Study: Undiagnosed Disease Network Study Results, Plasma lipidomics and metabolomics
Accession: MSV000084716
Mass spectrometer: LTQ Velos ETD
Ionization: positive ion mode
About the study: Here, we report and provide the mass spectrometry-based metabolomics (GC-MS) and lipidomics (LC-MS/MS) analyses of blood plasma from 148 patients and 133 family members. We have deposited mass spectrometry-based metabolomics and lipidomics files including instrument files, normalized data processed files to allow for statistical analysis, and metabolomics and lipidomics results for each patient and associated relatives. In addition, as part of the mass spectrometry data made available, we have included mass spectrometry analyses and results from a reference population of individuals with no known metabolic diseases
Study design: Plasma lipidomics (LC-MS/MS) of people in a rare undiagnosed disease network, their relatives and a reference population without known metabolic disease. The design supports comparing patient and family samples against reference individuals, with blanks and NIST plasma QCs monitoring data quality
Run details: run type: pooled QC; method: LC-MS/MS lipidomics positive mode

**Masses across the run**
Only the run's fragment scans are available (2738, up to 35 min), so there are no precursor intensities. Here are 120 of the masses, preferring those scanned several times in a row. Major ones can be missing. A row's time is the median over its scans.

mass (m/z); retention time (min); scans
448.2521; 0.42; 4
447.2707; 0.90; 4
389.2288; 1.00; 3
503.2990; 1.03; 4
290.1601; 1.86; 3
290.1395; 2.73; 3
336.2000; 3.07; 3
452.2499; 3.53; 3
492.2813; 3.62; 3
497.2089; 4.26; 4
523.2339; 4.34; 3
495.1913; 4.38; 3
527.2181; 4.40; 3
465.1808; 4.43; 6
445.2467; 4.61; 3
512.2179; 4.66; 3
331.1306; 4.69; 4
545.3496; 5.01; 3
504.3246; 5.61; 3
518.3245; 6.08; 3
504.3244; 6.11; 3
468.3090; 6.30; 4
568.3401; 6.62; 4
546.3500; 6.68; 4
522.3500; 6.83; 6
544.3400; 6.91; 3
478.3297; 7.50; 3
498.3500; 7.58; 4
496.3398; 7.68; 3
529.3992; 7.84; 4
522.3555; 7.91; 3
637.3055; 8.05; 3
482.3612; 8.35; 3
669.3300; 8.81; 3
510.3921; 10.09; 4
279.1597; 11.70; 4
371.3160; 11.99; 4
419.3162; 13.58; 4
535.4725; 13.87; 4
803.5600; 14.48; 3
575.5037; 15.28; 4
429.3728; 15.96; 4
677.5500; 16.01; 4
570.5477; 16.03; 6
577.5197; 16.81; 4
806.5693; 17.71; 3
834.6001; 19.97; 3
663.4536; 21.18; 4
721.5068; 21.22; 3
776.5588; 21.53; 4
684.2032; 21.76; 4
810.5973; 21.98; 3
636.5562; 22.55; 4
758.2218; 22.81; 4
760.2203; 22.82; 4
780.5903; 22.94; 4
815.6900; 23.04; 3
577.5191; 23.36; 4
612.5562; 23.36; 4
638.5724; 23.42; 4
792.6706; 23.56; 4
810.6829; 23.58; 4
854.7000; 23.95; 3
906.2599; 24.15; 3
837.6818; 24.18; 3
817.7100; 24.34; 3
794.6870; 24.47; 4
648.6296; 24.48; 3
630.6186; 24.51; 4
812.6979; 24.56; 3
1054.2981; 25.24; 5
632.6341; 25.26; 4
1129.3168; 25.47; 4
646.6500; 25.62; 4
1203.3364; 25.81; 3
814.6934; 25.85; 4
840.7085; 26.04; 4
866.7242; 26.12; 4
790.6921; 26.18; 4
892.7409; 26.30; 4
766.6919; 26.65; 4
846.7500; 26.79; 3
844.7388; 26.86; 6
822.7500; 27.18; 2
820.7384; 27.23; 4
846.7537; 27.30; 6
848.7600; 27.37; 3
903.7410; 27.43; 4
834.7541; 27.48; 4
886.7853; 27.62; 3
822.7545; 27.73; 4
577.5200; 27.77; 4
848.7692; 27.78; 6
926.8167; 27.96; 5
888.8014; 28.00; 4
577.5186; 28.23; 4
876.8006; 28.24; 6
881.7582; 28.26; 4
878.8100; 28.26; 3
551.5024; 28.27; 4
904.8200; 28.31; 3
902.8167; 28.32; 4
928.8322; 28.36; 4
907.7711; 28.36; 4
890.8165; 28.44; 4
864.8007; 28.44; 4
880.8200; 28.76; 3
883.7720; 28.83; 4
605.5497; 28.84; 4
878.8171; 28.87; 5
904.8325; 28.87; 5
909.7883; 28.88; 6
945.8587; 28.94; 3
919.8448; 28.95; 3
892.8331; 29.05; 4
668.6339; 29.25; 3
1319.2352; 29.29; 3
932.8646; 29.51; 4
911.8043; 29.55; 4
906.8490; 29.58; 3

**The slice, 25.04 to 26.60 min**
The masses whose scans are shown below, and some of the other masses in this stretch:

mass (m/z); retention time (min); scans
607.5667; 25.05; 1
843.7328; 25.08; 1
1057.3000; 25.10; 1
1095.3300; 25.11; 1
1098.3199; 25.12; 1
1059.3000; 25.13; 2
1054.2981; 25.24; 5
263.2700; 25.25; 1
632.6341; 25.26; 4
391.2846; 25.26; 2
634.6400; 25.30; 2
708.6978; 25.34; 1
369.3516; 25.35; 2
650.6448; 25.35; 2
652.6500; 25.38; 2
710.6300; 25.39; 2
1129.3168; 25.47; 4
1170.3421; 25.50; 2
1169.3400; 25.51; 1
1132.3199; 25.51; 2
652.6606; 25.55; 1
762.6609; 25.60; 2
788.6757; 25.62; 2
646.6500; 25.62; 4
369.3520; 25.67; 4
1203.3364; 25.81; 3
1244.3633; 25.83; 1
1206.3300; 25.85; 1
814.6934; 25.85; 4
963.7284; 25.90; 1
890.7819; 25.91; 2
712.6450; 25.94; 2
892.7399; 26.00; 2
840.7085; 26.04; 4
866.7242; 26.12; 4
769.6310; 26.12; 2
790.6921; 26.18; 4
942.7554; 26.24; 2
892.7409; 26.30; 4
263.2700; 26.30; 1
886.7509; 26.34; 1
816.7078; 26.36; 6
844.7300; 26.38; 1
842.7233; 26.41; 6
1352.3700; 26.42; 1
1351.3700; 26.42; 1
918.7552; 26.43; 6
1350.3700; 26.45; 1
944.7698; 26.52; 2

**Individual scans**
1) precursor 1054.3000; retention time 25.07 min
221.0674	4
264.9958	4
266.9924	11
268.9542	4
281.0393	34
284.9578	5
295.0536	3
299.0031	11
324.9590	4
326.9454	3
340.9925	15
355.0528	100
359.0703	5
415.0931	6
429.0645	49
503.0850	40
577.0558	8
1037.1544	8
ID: Reads as siloxane background ion. This scan alone may not settle the call. Confidence 0.93.

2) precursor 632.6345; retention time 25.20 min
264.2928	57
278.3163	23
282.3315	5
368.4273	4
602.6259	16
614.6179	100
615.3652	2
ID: Tentative composition C42H82NO2+.

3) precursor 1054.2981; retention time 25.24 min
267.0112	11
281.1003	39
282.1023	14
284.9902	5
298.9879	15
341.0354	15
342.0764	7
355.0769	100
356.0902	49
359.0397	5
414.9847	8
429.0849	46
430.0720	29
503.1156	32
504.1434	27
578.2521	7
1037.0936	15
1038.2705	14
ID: Reads as siloxane background ion. This scan alone may not settle the call. Confidence 0.93.

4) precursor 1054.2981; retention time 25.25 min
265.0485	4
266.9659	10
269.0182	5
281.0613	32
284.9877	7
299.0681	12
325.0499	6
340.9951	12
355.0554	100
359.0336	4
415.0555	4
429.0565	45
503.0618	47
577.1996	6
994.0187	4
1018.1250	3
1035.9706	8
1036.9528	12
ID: Reads as siloxane background ion. This scan alone may not settle the call. Confidence 0.93.

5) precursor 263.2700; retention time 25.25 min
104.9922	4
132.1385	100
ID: Tentative composition C14H35N2O2+. Confidence 0.74.
Annotated peaks:
132.1385 C7H18NO+ loss of C7H17NO

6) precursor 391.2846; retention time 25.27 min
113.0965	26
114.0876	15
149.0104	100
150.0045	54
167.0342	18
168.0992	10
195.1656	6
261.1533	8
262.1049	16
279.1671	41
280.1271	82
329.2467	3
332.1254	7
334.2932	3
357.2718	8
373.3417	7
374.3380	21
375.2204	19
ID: Tentative composition C24H39O4+. Some main peaks are unassigned, so the spectrum may be mixed.

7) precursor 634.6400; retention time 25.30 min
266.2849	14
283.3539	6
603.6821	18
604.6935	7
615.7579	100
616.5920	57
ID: Composition C42H82NO2+; not identified further. What was isolated is the M+2 isotope of that ion.

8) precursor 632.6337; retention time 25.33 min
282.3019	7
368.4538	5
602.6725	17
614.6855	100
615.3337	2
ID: Reads as inorganic or metal-containing ion. Confidence 0.80.

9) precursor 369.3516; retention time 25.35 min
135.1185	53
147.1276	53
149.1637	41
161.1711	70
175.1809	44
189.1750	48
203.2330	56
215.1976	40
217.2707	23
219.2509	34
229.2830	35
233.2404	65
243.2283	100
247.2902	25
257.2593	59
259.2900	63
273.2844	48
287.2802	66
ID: Tentative composition C27H45+. This scan alone may not settle the call. Some main peaks are unassigned, so the spectrum may be mixed.

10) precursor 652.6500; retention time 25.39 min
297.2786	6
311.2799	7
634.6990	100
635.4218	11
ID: Tentative composition C42H84NO3+. What was isolated is the M+2 isotope of that ion.

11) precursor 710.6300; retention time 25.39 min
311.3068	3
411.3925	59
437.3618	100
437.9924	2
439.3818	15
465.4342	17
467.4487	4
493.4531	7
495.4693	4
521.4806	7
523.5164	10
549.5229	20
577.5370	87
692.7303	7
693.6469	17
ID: Tentative composition C43H84NO6+.
Annotated peaks:
437.3618 C27H49O4+
549.5229 C36H69O3+ loss of C7H15NO3
577.5370 C41H69O+

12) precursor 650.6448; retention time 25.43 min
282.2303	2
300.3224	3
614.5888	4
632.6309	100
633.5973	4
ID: Tentative composition C42H84NO3+.

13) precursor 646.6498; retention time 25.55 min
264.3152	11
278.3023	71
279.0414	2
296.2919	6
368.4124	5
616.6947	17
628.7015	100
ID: Composition C43H84NO2+; not identified further. This scan alone may not settle the call. Some main peaks are unassigned, so the spectrum may be mixed.

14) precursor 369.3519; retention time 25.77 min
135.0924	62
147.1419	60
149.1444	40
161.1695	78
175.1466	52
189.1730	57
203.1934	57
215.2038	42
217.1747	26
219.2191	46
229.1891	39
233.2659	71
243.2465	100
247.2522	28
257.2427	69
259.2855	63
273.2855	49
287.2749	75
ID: Tentative composition C27H45+. This scan alone may not settle the call. Some main peaks are unassigned, so the spectrum may be mixed.

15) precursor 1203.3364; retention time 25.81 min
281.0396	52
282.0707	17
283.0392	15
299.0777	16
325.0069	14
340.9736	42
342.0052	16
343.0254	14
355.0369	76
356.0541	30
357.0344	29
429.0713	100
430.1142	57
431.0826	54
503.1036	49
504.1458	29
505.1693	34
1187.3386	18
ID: Reads as siloxane background ion. This scan alone may not settle the call. Confidence 0.93.

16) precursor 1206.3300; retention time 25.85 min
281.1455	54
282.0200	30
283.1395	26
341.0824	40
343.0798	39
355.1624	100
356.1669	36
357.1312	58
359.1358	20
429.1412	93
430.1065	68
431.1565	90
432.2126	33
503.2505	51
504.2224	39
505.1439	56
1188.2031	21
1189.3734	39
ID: Reads as siloxane background ion. This scan alone may not settle the call. Confidence 0.93.

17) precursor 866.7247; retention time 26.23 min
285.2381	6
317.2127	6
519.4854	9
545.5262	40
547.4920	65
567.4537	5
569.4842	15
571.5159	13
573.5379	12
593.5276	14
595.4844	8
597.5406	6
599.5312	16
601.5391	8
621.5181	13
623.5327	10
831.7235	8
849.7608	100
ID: Tentative composition C55H96NO6+.

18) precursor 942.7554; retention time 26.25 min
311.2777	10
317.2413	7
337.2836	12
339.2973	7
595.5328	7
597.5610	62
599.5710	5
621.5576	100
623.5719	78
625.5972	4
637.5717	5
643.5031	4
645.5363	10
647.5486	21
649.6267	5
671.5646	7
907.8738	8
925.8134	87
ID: Tentative composition C61H100NO6+.

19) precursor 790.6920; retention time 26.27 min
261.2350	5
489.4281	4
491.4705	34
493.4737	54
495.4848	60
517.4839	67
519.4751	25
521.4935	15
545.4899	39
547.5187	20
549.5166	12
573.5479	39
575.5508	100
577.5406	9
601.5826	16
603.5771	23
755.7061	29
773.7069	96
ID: Tentative composition C49H92NO6+.

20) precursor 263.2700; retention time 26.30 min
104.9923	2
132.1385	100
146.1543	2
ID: Tentative composition C14H35N2O2+. Confidence 0.74.
Annotated peaks:
132.1385 C7H18NO+ loss of C7H17NO

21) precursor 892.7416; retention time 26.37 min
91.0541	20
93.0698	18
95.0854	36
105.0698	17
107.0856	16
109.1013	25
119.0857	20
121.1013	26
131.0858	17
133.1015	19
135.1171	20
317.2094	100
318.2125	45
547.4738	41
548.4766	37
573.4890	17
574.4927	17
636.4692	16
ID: Composition C57H98NO6+; not identified further. Confidence 0.91. Class: Glycerolipids.
Annotated peaks:
91.0541 C7H7+
93.0698 C7H9+
95.0854 C7H11+
105.0698 C8H9+
107.0856 C8H11+
109.1013 C8H13+
119.0857 C9H11+
121.1013 C9H13+
131.0858 C10H11+
133.1015 C10H13+
135.1171 C10H15+
547.4738 C35H63O4+
573.4890 C37H65O4+

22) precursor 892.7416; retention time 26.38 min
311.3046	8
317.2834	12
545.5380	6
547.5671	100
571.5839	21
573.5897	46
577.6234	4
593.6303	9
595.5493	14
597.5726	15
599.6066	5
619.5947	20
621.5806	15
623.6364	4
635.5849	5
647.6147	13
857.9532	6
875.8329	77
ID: Tentative composition C57H98NO6+. Confidence 0.56.
Annotated peaks:
317.2834 C22H37O+
571.5839 C40H75O+
621.5806 C40H77O4+
647.6147 C46H79O+

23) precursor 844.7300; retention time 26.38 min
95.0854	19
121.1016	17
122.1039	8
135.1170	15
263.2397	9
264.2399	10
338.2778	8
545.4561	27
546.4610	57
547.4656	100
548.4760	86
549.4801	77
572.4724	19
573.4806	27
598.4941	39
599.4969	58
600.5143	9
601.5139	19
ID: Composition C53H96NO6+; not identified further. What was isolated is the M+2 isotope of that ion.

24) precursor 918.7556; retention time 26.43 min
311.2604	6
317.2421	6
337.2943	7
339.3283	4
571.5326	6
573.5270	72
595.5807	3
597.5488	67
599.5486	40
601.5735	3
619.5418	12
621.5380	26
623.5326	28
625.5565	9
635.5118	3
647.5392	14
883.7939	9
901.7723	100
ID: Tentative composition C59H100NO6+. Confidence 0.88. Class: Glycerolipids.
Annotated peaks:
625.5565 C42H73O3+
647.5392 C44H71O3+

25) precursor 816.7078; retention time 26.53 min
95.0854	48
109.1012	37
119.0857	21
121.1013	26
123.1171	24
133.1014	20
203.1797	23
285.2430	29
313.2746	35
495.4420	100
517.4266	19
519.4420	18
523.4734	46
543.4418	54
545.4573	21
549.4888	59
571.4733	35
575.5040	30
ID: [M+NH4]+ of TG 48:4, C51H90O6 (rule-based lipid annotation).
Annotated peaks:
95.0854 C7H11+
109.1012 C8H13+
119.0857 C9H11+
121.1013 C9H13+
123.1171 C9H15+
133.1014 C10H13+
203.1797 C15H23+
285.2430 C17H33O3+
313.2746 C19H37O3+
495.4420 C31H59O4+
517.4266 C33H57O4+
519.4420 C33H59O4+
523.4734 C33H63O4+
543.4418 C35H59O4+
545.4573 C35H61O4+
549.4888 C35H65O4+
571.4733 C37H63O4+
575.5040 C37H67O4+

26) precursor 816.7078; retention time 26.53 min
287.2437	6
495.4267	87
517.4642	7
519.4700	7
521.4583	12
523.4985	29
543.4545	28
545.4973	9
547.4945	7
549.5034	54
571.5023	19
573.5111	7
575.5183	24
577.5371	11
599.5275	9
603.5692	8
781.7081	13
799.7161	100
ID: Tentative composition C51H94NO6+. Some main peaks are unassigned, so the spectrum may be mixed.

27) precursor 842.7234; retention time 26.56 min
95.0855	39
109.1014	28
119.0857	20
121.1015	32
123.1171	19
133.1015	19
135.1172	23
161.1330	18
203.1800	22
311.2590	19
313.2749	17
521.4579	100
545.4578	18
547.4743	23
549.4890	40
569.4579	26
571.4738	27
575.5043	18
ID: triacylglycerol; TG 50:5; C53H92O6; [M+NH4]+. Sum composition; the individual chains are not resolved.
Annotated peaks:
95.0855 C7H11+
109.1014 C8H13+
119.0857 C9H11+
121.1015 C9H13+
123.1171 C9H15+
133.1015 C10H13+
135.1172 C10H15+
161.1330 C12H17+
203.1800 C15H23+
311.2590 C19H35O3+
313.2749 C19H37O3+
521.4579 C33H61O4+
545.4578 C35H61O4+
547.4743 C35H63O4+
549.4890 C35H65O4+
569.4579 C37H61O4+
571.4738 C37H63O4+
575.5043 C37H67O4+

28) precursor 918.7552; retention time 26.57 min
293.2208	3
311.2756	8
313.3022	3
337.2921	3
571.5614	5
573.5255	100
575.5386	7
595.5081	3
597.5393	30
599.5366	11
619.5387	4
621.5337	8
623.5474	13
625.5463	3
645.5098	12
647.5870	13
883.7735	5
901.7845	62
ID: Likely formula C59H96O6 ([M+NH4]+, ion C59H100NO6+). Confidence 0.76. Class: Glycerolipids.
Annotated peaks:
573.5255 C38H69O3+
575.5386 C38H71O3+
597.5393 C44H69+
645.5098 C40H69O6+
647.5870 C41H77NO4+•

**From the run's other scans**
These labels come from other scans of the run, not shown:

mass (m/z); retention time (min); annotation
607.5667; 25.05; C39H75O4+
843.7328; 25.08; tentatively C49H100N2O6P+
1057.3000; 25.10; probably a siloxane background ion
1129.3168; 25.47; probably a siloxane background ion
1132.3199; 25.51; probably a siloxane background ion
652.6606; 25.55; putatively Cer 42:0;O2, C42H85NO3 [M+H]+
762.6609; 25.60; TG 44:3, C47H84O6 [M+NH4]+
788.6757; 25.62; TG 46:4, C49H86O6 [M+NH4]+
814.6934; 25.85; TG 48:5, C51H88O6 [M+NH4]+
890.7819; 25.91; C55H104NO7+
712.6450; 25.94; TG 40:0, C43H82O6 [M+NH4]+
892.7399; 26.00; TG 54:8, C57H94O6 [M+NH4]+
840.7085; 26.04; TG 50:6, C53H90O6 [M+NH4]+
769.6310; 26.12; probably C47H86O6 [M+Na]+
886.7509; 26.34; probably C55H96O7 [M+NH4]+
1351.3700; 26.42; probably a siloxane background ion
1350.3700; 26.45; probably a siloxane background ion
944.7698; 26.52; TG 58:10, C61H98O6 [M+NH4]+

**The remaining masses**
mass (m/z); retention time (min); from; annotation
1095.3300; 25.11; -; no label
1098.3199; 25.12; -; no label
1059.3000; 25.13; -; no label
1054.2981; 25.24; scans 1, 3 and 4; probably a siloxane background ion
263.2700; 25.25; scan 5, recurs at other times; tentatively C14H35N2O2+ (perhaps background, or a peak's tail)
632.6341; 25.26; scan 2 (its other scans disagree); tentatively C42H82NO2+
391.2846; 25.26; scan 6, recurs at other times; tentatively C24H39O4+ (the spectrum may be mixed) (perhaps background, or a peak's tail)
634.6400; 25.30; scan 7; perhaps an isotope peak of C42H82NO2+
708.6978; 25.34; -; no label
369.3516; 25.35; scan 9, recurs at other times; tentatively C27H45+ (the spectrum may be mixed) (perhaps background, or a peak's tail)
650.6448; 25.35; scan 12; tentatively C42H84NO3+
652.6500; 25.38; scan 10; perhaps an isotope peak of C42H84NO3+
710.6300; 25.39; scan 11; tentatively C43H84NO6+
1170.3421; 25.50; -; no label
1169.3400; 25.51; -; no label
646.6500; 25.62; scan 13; probably C43H84NO2+ (the spectrum may be mixed)
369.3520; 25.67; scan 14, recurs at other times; tentatively C27H45+ (the spectrum may be mixed) (perhaps background, or a peak's tail)
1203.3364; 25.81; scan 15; probably a siloxane background ion
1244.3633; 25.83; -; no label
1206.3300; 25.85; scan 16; probably a siloxane background ion
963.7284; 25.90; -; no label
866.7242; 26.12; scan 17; tentatively C55H96NO6+
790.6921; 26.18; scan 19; tentatively C49H92NO6+
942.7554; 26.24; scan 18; tentatively C61H100NO6+
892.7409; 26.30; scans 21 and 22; C57H98NO6+
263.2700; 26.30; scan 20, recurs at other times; tentatively C14H35N2O2+ (perhaps background, or a peak's tail)
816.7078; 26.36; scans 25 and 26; TG 48:4, C51H90O6 [M+NH4]+
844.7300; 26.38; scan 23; perhaps an isotope peak of C53H96NO6+
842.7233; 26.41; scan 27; TG 50:5, C53H92O6 [M+NH4]+
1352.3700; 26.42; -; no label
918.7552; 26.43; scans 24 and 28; probably C59H96O6 [M+NH4]+